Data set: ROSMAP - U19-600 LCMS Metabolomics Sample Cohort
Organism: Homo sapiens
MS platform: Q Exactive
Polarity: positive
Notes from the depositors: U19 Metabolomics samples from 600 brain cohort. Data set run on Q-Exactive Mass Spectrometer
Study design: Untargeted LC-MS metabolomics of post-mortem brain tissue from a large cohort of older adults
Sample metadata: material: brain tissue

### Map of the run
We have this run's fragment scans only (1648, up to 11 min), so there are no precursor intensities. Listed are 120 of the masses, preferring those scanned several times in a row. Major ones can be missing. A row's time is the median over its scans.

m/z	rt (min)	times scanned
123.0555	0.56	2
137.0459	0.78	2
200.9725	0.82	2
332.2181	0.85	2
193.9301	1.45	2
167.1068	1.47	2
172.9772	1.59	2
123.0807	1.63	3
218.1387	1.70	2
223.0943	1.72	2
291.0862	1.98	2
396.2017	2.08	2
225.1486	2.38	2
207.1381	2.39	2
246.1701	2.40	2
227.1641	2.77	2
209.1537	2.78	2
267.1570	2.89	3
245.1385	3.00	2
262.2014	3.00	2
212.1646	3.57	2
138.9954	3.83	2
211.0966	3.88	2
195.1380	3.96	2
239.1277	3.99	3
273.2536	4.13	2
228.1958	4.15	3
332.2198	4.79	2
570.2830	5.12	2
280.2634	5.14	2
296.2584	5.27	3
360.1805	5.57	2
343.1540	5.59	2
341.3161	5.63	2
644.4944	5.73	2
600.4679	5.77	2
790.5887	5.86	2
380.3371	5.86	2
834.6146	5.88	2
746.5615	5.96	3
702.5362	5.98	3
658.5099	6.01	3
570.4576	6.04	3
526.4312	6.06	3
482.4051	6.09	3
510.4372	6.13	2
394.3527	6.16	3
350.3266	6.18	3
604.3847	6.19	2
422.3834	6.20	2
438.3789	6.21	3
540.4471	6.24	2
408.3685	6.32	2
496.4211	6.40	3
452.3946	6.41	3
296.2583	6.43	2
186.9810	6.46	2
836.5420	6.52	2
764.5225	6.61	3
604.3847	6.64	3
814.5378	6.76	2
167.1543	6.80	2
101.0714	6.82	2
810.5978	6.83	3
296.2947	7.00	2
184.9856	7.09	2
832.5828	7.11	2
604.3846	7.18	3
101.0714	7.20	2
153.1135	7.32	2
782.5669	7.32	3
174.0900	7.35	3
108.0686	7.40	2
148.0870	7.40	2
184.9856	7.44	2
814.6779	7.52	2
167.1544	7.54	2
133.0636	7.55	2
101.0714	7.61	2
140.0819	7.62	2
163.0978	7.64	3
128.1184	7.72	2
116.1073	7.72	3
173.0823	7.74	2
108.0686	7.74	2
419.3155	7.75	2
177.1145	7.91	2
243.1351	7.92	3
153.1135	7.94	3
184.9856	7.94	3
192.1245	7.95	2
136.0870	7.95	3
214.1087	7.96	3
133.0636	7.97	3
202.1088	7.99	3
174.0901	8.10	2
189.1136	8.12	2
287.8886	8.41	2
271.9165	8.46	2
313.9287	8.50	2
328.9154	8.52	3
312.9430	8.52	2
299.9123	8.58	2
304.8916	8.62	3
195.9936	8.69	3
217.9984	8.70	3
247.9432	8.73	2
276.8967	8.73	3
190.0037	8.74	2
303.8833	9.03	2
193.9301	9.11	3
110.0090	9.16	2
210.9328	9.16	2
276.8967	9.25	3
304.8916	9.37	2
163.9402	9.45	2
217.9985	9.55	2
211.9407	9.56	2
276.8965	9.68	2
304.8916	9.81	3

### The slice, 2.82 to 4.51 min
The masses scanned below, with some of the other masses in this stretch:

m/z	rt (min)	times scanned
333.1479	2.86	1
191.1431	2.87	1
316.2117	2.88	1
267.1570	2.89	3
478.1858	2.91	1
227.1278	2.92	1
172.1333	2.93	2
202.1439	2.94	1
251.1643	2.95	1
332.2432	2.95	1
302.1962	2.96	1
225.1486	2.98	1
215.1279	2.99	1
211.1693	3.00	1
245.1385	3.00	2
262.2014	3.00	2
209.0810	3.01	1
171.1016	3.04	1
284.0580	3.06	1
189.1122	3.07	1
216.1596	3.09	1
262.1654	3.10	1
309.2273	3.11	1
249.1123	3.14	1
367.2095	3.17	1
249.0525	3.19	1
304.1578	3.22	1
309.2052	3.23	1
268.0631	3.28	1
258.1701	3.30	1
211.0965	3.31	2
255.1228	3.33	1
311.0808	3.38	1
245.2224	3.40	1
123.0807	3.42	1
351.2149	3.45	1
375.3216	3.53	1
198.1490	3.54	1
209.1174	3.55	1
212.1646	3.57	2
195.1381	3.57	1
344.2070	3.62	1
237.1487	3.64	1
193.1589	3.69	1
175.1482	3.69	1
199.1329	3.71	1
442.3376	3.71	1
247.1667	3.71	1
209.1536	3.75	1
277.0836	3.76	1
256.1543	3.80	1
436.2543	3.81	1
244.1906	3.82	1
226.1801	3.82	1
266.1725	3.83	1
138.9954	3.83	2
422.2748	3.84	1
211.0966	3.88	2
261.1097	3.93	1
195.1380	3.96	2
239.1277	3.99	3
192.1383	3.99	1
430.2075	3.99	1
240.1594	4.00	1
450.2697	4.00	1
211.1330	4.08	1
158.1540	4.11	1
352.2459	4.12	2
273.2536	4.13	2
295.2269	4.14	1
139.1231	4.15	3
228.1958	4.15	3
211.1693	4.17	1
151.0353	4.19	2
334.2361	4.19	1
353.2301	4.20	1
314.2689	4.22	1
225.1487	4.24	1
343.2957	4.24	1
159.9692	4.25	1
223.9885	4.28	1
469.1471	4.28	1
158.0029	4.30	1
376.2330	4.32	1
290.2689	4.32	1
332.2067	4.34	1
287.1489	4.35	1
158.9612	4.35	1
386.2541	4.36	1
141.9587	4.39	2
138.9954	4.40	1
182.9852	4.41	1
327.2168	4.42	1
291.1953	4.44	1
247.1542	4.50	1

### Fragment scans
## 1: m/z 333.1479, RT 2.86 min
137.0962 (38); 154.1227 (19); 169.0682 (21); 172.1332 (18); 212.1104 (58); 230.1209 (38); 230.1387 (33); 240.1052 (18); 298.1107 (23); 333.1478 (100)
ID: Ion C14H25N2O5S+, likely [M+H]+ of C14H24N2O5S; structure open. Estimated probability 0.91.
Possible structures for C14H24N2O5S [M+H]+ (probability): O=C(O)CCCCCCCC1NC(C(=O)NCC(=O)O)CS1 (in silico), p=17%; not listed, p=83%
Peaks: 137.0962 = C9H13O+; 154.1227 = C9H16NO+; 169.0682 = C9H13OS+; 172.1332 = C9H18NO2+; 212.1104 = C11H18NOS+; 230.1209 = C11H20NO2S+; 230.1387 = C11H20NO4+; 240.1052 = C12H18NO2S+ (loss of C2H7NO3); 298.1107 = C14H20NO4S+ (loss of H2O + NH3); 333.1478 = C14H25N2O5S+ (precursor)

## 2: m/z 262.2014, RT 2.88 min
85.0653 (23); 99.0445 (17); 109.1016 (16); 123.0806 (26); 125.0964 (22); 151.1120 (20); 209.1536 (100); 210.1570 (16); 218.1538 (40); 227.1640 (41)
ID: Ion C13H28NO4+, likely [M+NH4]+ of C13H24O4; structure open. Estimated probability 0.92.
Peaks: 85.0653 = C5H9O+; 99.0445 = C5H7O2+; 109.1016 = C8H13+; 123.0806 = C8H11O+; 125.0964 = C8H13O+; 151.1120 = C10H15O+; 209.1536 = C13H21O2+ (loss of 2 H2O + NH3); 227.1640 = C13H23O3+ (loss of H2O + NH3)

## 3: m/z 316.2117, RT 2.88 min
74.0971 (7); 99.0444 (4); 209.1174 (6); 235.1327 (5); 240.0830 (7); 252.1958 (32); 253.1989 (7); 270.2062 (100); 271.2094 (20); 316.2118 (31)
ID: Ion formula C16H30NO5+; adduct and structure open. Estimated probability 0.98.
Peaks: 74.0971 = C4H12N+; 99.0444 = C5H7O2+; 235.1327 = C14H19O3+; 252.1958 = C15H26NO2+ (loss of CH2O2 + H2O); 270.2062 = C15H28NO3+ (loss of CH2O2); 316.2118 = C16H30NO5+ (precursor)

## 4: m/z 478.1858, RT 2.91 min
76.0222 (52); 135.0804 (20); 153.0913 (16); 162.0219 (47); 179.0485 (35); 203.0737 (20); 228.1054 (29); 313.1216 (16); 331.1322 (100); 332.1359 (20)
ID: Ion C19H32N3O9S+, likely [M+H]+ of C19H31N3O9S; structure open. Estimated probability 0.97. Class: Carboxylic acids and derivatives.
Possible structures for C19H31N3O9S [M+H]+ (probability): CCCCCC(=O)C(CC(=O)O)SCC(NC(=O)CCC(N)C(=O)O)C(=O)NCC(=O)O (in silico), p=5%; NC(CCC(=O)NC(CSC1CC(=O)OC1CCCCCO)C(=O)NCC(=O)O)C(=O)O (in silico), p=4%; CCCCCC(=O)CC(SCC(NC(=O)CCC(N)C(=O)O)C(=O)NCC(=O)O)C(=O)O (in silico), p=3%; not listed, p=88%
Peaks: 76.0222 = C2H6NS+; 135.0804 = C9H11O+; 153.0913 = C9H13O2+; 162.0219 = C5H8NO3S+; 179.0485 = C5H11N2O3S+; 203.0737 = C9H15O3S+; 228.1054 = C11H18NO2S+; 313.1216 = C14H21N2O4S+; 331.1322 = C14H23N2O5S+

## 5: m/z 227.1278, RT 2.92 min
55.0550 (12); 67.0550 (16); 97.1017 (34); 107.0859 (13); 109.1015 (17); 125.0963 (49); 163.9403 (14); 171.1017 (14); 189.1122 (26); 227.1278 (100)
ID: Ion formula C12H19O4+; adduct and structure open. May be an in-source fragment. Estimated probability 1.00.
Peaks: 55.0550 = C4H7+; 67.0550 = C5H7+; 97.1017 = C7H13+; 107.0859 = C8H11+; 109.1015 = C8H13+; 125.0963 = C8H13O+; 171.1017 = C9H15O3+ (loss of C3H4O); 189.1122 = C9H17O4+ (loss of C3H2); 227.1278 = C12H19O4+ (precursor)

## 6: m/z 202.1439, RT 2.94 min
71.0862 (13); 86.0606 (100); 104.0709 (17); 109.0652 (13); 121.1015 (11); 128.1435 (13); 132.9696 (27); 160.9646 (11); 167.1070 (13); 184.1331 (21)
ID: Ion C10H20NO3+, likely [M+H]+ of C10H19NO3; structure open. Estimated probability 0.93.
Peaks: 71.0862 = C5H11+; 86.0606 = C4H8NO+; 104.0709 = C4H10NO2+ (loss of C6H10O); 109.0652 = C7H9O+; 121.1015 = C9H13+; 128.1435 = C8H18N+ (loss of C2H2O3); 167.1070 = C10H15O2+ (loss of H2O + NH3); 184.1331 = C10H18NO2+ (loss of H2O)

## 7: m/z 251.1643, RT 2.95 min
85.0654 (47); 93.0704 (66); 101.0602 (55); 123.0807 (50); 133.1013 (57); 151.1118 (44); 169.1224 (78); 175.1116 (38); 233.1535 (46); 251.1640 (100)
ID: Ion formula C15H23O3+; adduct and structure open. Estimated probability 1.00.
Peaks: 85.0654 = C5H9O+; 93.0704 = C7H9+; 101.0602 = C5H9O2+; 123.0807 = C8H11O+; 133.1013 = C10H13+; 151.1118 = C10H15O+; 169.1224 = C10H17O2+ (loss of C5H6O); 175.1116 = C12H15O+ (loss of C3H8O2); 233.1535 = C15H21O2+ (loss of H2O); 251.1640 = C15H23O3+ (precursor)

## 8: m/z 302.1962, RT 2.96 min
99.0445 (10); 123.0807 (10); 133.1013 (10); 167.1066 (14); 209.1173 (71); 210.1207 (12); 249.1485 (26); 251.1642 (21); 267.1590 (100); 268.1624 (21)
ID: Ion C15H28NO5+, likely [M+NH4]+ of C15H24O5; structure open. Estimated probability 0.96.
Peaks: 99.0445 = C5H7O2+; 123.0807 = C8H11O+; 133.1013 = C10H13+; 167.1066 = C10H15O2+; 209.1173 = C12H17O3+; 249.1485 = C15H21O3+ (loss of 2 H2O + NH3); 267.1590 = C15H23O4+ (loss of H2O + NH3)

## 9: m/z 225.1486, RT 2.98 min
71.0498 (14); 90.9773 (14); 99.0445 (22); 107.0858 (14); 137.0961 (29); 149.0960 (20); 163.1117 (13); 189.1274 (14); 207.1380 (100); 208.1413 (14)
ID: Ion formula C13H21O3+; adduct and structure open. Estimated probability 1.00.
Peaks: 71.0498 = C4H7O+; 99.0445 = C5H7O2+; 107.0858 = C8H11+; 137.0961 = C9H13O+ (loss of C4H8O2); 149.0960 = C10H13O+ (loss of C3H8O2); 163.1117 = C11H15O+ (loss of C2H6O2); 189.1274 = C13H17O+ (loss of 2 H2O); 207.1380 = C13H19O2+ (loss of H2O)

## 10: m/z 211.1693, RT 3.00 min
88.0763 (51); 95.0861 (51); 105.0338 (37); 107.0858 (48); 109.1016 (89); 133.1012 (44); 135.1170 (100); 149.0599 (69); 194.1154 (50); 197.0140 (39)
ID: Ion C13H23O2+, likely [M+H]+ of C13H22O2; structure open. Estimated probability 0.91.
Peaks: 95.0861 = C7H11+; 107.0858 = C8H11+; 109.1016 = C8H13+; 133.1012 = C10H13+; 135.1170 = C10H15+ (loss of C3H8O2)

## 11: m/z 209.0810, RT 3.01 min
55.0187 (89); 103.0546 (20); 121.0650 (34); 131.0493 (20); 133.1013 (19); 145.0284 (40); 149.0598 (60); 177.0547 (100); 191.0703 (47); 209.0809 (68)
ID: [M+H]+ of C11H12O4: Sinapaldehyde, COc1cc(C=CC=O)cc(OC)c1O, or an isomer much like it. Estimated probability 0.96.
Possible structures for C11H12O4 [M+H]+ (probability): Sinapaldehyde, COc1cc(C=CC=O)cc(OC)c1O, p=38%; not listed, p=62%
Peaks: 55.0187 = C3H3O+; 103.0546 = C8H7+; 121.0650 = C8H9O+ (loss of C3H4O3); 131.0493 = C9H7O+ (loss of C2H6O3); 145.0284 = C9H5O2+; 149.0598 = C9H9O2+ (loss of C2H4O2); 177.0547 = C10H9O3+ (loss of CH4O); 191.0703 = C11H11O3+ (loss of H2O); 209.0809 = C11H13O4+ (precursor)

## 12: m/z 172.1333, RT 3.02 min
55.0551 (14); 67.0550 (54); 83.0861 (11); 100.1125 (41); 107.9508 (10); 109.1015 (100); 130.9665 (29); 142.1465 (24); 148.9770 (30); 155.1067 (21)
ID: Ion formula C9H18NO2+; adduct and structure open. Estimated probability 1.00.
Peaks: 55.0551 = C4H7+; 67.0550 = C5H7+; 83.0861 = C6H11+ (loss of C3H7NO2); 109.1015 = C8H13+ (loss of CH5NO2); 155.1067 = C9H15O2+ (loss of NH3)

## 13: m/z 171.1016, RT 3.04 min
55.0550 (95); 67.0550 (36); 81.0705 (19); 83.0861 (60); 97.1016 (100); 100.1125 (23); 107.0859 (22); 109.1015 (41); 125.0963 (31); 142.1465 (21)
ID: Ion C9H15O3+, likely [M+H]+ of C9H14O3; structure open. Estimated probability 0.75.
Peaks: 55.0550 = C4H7+; 67.0550 = C5H7+; 81.0705 = C6H9+ (loss of C3H6O3); 83.0861 = C6H11+ (loss of C3H4O3); 97.1016 = C7H13+ (loss of C2H2O3); 107.0859 = C8H11+ (loss of CH2O2 + H2O); 109.1015 = C8H13+ (loss of CH2O3); 125.0963 = C8H13O+ (loss of CH2O2)

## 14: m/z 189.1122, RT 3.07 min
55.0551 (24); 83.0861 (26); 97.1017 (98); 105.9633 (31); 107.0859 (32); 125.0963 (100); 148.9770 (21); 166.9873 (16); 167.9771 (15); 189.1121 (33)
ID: Ion C9H17O4+, likely [M+H]+ of C9H16O4; structure open. Estimated probability 0.93. Class: Fatty Acyls.
Possible structures for C9H16O4 [M+H]+ (probability): Azelaic acid, O=C(O)CCCCCCCC(=O)O, p=49%; 3-ethylheptanedioic acid, CCC(CCCC(=O)O)CC(=O)O, p=3%; 3,4-dimethylheptanedioic acid, CC(CCC(=O)O)C(C)CC(=O)O, p=3%; not listed, p=45%
Peaks: 55.0551 = C4H7+; 83.0861 = C6H11+; 97.1017 = C7H13+ (loss of C2H4O4); 107.0859 = C8H11+; 125.0963 = C8H13O+ (loss of CH2O2 + H2O); 189.1121 = C9H17O4+ (precursor)

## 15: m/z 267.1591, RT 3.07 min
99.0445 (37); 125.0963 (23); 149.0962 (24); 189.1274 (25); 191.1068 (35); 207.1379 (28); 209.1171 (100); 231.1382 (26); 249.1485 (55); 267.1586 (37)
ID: Ion formula C15H23O4+; adduct and structure open. Estimated probability 1.00.
Peaks: 99.0445 = C5H7O2+; 125.0963 = C8H13O+; 149.0962 = C10H13O+; 189.1274 = C13H17O+ (loss of C2H6O3); 191.1068 = C12H15O2+ (loss of C3H8O2); 207.1379 = C13H19O2+ (loss of C2H4O2); 209.1171 = C12H17O3+ (loss of C3H6O); 231.1382 = C15H19O2+ (loss of 2 H2O); 249.1485 = C15H21O3+ (loss of H2O); 267.1586 = C15H23O4+ (precursor)

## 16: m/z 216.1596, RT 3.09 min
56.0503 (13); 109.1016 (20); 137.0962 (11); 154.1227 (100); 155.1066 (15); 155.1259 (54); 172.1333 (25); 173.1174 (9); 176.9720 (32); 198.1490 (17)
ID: Ion formula C11H22NO3+; adduct and structure open. Estimated probability 0.96.
Peaks: 56.0503 = C3H6N+; 109.1016 = C8H13+; 137.0962 = C9H13O+; 154.1227 = C9H16NO+ (loss of C2H6O2); 155.1066 = C9H15O2+ (loss of C2H7NO); 172.1333 = C9H18NO2+ (loss of C2H4O); 173.1174 = C9H17O3+ (loss of C2H5N); 198.1490 = C11H20NO2+ (loss of H2O)

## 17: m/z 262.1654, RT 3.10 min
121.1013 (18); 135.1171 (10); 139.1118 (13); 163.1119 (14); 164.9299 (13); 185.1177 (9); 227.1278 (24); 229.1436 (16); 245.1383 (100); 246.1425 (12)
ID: Ion C12H24NO5+, likely [M+NH4]+ of C12H20O5; structure open. Estimated probability 0.96.
Peaks: 121.1013 = C9H13+; 135.1171 = C10H15+; 139.1118 = C9H15O+; 163.1119 = C11H15O+; 185.1177 = C10H17O3+ (loss of C2H7NO2); 227.1278 = C12H19O4+ (loss of H2O + NH3); 245.1383 = C12H21O5+ (loss of NH3)

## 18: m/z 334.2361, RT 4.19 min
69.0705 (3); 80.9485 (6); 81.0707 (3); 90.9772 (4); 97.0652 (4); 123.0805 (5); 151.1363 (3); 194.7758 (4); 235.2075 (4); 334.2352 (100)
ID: Best ion formula, uncertain: C18H33NNaO3+. A better scan would help confirm this.

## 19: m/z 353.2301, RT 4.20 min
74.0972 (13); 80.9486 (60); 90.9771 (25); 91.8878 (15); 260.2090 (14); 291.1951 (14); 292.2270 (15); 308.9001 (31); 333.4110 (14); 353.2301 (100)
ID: Ion formula C18H34NaO5+; adduct and structure open. This ion alone may not settle the call.

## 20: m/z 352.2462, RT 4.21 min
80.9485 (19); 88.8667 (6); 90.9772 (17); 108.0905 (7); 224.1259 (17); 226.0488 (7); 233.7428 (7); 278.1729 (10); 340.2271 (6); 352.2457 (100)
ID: Ion formula C18H35NNaO4+; adduct and structure open. This ion alone may not settle the call.

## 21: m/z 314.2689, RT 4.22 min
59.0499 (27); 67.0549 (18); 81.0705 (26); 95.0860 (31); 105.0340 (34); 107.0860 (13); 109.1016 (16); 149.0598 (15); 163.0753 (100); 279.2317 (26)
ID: Ion formula C18H36NO3+; adduct and structure open. Estimated probability 1.00.
Peaks: 59.0499 = C3H7O+; 67.0549 = C5H7+; 81.0705 = C6H9+; 95.0860 = C7H11+; 105.0340 = C7H5O+; 107.0860 = C8H11+; 109.1016 = C8H13+; 279.2317 = C18H31O2+ (loss of H2O + NH3)

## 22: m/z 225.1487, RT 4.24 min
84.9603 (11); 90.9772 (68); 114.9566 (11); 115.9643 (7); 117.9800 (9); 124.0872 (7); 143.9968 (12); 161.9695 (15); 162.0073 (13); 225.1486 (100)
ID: Best ion formula, uncertain: C13H21O3+. A better scan would help confirm this. Much of the strong signal is not assigned to this ion.

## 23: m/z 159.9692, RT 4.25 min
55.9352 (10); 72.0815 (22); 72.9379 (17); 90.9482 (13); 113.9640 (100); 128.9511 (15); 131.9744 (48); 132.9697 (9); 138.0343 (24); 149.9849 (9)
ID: Likely inorganic or metal-containing ion. Estimated probability 0.80.

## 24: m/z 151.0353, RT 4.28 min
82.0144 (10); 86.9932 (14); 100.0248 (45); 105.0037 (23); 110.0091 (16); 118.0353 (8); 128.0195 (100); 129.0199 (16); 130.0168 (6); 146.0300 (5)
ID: Likely magnesium adduct ion: MgC5H7N2O2+. Estimated probability 0.79.

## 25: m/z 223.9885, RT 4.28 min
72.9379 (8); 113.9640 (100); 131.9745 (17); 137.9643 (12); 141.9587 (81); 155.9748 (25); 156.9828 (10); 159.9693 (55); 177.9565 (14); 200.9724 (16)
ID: Likely inorganic or metal-containing ion. Estimated probability 0.80.

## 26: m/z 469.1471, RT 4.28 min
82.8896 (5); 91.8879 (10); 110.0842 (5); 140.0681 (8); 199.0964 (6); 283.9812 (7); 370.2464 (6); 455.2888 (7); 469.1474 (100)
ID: Ion formula C23H26NaO9+; adduct and structure open. This ion alone may not settle the call.

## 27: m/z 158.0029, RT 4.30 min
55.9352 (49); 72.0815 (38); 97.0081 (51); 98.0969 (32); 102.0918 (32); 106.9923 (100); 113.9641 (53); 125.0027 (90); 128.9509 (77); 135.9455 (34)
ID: No annotation.

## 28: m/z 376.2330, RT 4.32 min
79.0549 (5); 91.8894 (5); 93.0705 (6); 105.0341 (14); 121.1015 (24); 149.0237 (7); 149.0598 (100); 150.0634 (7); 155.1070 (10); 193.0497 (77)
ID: Best ion formula, uncertain: C18H34NO7+. The call may need more than this one scan. Estimated probability 0.76.
Peaks: 79.0549 = C6H7+; 93.0705 = C7H9+; 105.0341 = C7H5O+; 121.1015 = C9H13+; 149.0237 = C8H5O3+; 149.0598 = C9H9O2+; 155.1070 = C9H15O2+; 193.0497 = C10H9O4+

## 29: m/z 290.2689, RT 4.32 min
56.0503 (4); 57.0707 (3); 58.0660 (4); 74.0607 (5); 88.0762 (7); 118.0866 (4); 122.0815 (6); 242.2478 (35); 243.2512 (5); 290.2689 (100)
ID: Ion C16H36NO3+, likely [M+H]+ of C16H35NO3; structure open. Estimated probability 0.90. Class: Organonitrogen compounds.
Possible structures for C16H35NO3 [M+H]+ (probability): N,N-bis(2-hydroxyethyl)dodecan-1-amine oxide, CCCCCCCCCCCC[N+]([O-])(CCO)CCO, p=49%; not listed, p=51%
Peaks: 56.0503 = C3H6N+; 57.0707 = C4H9+; 58.0660 = C3H8N+; 74.0607 = C3H8NO+; 88.0762 = C4H10NO+; 118.0866 = C5H12NO2+; 122.0815 = C4H12NO3+; 242.2478 = C15H32NO+ (loss of CH4O2); 290.2689 = C16H36NO3+ (precursor)

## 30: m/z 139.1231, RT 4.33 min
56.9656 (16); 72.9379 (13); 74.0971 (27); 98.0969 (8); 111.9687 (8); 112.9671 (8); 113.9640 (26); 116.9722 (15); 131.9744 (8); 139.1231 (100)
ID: Best ion formula, uncertain: C8H15N2+. The call may need more than this one scan.

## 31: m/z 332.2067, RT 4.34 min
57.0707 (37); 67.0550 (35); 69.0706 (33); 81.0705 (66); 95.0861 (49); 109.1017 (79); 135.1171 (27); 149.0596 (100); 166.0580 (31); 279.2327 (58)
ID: Small ions: 135.1171 C10H15+, 109.1017 C8H13+, 95.0861 C7H11+, 81.0705 C6H9+.

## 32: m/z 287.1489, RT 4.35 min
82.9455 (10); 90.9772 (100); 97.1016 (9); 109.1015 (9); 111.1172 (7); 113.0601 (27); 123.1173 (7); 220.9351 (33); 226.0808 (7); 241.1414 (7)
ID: Best ion formula, uncertain: C14H23O6+. A better scan would help confirm this. Much of the strong signal is not assigned to this ion.

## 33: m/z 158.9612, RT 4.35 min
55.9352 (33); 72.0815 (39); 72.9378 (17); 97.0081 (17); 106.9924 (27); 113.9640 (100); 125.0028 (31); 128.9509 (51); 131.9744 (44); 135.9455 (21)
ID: Likely inorganic or metal-containing ion. Estimated probability 0.80.

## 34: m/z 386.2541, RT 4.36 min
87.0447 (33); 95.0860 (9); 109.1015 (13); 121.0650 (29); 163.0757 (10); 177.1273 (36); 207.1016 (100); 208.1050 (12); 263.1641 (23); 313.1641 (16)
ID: Likely Cc1cc(CCC(=O)OCCOCCOCCO)cc(C(C)(C)C)c1O (C20H32O6, [M+NH4]+). Estimated probability 0.78. Class: Benzene and substituted derivatives.
Possible structures for C20H32O6 [M+NH4]+ (probability): Cc1cc(CCC(=O)OCCOCCOCCO)cc(C(C)(C)C)c1O, p=78%; not listed, p=22%
Peaks: 87.0447 = C4H7O2+; 95.0860 = C7H11+; 109.1015 = C8H13+; 121.0650 = C8H9O+; 163.0757 = C10H11O2+; 177.1273 = C12H17O+ (*Cc1cc(C)c(O)c(C(C)(C)C)c1); 207.1016 = C12H15O3+

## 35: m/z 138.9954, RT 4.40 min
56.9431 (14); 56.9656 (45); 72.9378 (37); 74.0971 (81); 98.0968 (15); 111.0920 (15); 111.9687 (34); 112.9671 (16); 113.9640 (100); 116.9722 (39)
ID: Likely inorganic or metal-containing ion. Estimated probability 0.80.

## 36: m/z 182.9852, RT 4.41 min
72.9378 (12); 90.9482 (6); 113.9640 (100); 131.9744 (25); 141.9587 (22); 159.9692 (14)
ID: Likely inorganic or metal-containing ion. Estimated probability 0.80.

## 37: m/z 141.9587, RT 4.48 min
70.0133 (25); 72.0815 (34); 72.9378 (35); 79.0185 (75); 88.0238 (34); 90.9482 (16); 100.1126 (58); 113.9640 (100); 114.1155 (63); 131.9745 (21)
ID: Likely iron adduct ion: FeC3H4NO2+. A better scan would help confirm this. Estimated probability 0.95.

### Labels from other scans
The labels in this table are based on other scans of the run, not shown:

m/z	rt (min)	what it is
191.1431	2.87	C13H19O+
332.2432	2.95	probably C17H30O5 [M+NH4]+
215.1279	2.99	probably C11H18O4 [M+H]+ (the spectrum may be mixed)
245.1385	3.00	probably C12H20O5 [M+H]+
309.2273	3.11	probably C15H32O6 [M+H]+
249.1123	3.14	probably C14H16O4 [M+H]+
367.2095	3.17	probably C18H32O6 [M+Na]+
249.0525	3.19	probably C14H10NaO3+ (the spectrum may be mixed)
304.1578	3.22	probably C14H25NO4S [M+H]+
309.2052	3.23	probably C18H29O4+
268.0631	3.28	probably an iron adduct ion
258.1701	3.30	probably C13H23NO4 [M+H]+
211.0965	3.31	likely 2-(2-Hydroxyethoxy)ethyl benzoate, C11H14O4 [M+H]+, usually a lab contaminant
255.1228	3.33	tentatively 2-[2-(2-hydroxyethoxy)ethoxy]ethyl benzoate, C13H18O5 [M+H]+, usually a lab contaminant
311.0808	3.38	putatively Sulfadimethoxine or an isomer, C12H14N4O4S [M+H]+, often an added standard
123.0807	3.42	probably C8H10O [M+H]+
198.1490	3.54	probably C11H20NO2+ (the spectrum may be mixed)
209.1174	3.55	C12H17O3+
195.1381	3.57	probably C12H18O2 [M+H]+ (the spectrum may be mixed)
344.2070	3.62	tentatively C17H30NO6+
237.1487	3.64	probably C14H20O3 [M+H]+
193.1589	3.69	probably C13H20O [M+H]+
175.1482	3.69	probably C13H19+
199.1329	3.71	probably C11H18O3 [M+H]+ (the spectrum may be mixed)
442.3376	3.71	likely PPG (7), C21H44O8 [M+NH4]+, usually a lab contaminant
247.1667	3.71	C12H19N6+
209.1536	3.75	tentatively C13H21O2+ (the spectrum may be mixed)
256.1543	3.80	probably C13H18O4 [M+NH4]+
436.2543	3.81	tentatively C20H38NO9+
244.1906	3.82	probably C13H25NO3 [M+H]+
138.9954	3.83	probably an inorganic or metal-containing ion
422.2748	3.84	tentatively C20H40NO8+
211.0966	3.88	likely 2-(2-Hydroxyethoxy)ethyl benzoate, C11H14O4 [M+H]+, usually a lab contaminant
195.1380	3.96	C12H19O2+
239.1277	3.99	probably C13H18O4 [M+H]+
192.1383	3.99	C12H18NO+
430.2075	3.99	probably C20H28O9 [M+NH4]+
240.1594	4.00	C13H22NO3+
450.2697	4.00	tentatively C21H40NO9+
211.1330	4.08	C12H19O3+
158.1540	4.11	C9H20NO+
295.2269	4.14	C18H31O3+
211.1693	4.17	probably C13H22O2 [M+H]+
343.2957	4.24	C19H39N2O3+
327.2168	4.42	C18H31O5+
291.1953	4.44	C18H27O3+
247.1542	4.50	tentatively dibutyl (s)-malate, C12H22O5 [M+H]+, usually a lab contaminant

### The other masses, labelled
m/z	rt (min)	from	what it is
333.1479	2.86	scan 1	probably C14H24N2O5S [M+H]+
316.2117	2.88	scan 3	C16H30NO5+
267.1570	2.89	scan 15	C15H23O4+
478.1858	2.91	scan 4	probably C19H31N3O9S [M+H]+
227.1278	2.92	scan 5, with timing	probably [M+H-H2O]+ of the molecule that gives 245.1385 (C12H20O5)
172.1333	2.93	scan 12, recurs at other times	C9H18NO2+ (perhaps background, or a peak's tail)
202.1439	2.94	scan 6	probably C10H19NO3 [M+H]+
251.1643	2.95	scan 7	C15H23O3+
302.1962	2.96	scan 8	probably C15H24O5 [M+NH4]+
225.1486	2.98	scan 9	C13H21O3+
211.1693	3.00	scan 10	probably C13H22O2 [M+H]+
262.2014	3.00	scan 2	probably C13H24O4 [M+NH4]+
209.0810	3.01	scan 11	Sinapaldehyde or an isomer, C11H12O4 [M+H]+
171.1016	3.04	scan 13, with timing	probably [M+H-H2O]+ of the molecule that gives 189.1122 (C9H16O4)
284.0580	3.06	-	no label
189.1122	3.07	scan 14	probably C9H16O4 [M+H]+
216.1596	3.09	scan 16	C11H22NO3+
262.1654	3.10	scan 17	probably C12H20O5 [M+NH4]+
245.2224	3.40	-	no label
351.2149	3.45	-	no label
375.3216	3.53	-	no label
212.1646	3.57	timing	probably [M+NH4]+ of the molecule that gives 195.1381 (C12H18O2)
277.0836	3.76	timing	probably [M+K]+ of the molecule that gives 256.1543 (C13H18O4)
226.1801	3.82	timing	probably [M+H-H2O]+ of the molecule that gives 244.1906 (C13H25NO3)
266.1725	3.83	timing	probably [M+Na]+ of the molecule that gives 244.1906 (C13H25NO3)
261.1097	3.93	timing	probably [M+Na]+ of the molecule that gives 239.1277 (C13H18O4)
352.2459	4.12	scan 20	probably C18H35NNaO4+
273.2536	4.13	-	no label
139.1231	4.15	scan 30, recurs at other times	tentatively C8H15N2+ (perhaps background, or a peak's tail)
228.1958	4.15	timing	probably [M+NH4]+ of the molecule that gives 211.1693 (C13H22O2)
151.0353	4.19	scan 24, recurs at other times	probably a magnesium adduct ion (perhaps background, or a peak's tail)
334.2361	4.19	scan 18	tentatively C18H33NNaO3+
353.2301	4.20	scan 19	probably C18H34NaO5+
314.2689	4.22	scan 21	C18H36NO3+
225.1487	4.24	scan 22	tentatively C13H21O3+ (the spectrum may be mixed)
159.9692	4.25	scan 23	probably an inorganic or metal-containing ion
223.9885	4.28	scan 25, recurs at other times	probably an inorganic or metal-containing ion (perhaps background, or a peak's tail)
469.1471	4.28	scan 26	probably C23H26NaO9+
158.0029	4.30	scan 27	no label
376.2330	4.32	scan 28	tentatively C18H34NO7+
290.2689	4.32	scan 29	probably C16H35NO3 [M+H]+
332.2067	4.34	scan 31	no label
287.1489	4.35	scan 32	tentatively C14H23O6+ (the spectrum may be mixed)
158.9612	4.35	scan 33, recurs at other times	probably an inorganic or metal-containing ion (perhaps background, or a peak's tail)
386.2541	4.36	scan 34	likely Cc1cc(CCC(=O)OCCOCCOCCO)cc(C(C)(C)C)c1O, C20H32O6 [M+NH4]+, usually a lab contaminant
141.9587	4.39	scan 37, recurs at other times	probably an iron adduct ion (perhaps background, or a peak's tail)
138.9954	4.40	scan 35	probably an inorganic or metal-containing ion
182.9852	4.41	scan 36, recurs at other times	probably an inorganic or metal-containing ion (perhaps background, or a peak's tail)

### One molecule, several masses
- At 3.00 min, 2 masses probably come from one molecule, C12H20O5: 245.1385 [M+H]+ and 227.1278 [M+H-H2O]+.
- At 3.07 min, 2 masses probably come from one molecule, C9H16O4: 189.1122 [M+H]+ and 171.1016 [M+H-H2O]+.
- At 3.57 min, 2 masses probably come from one molecule, C12H18O2: 195.1381 [M+H]+ and 212.1646 [M+NH4]+.
- At 3.80 min, 2 masses probably come from one molecule, C13H18O4: 256.1543 [M+NH4]+ and 277.0836 [M+K]+.
- At 3.82 min, 3 masses probably come from one molecule, C13H25NO3: 244.1906 [M+H]+, 266.1725 [M+Na]+ and 226.1801 [M+H-H2O]+.
- At 3.99 min, 2 masses probably come from one molecule, C13H18O4: 239.1277 [M+H]+ and 261.1097 [M+Na]+.
- At 4.17 min, 2 masses probably come from one molecule, C13H22O2: 211.1693 [M+H]+ and 228.1958 [M+NH4]+.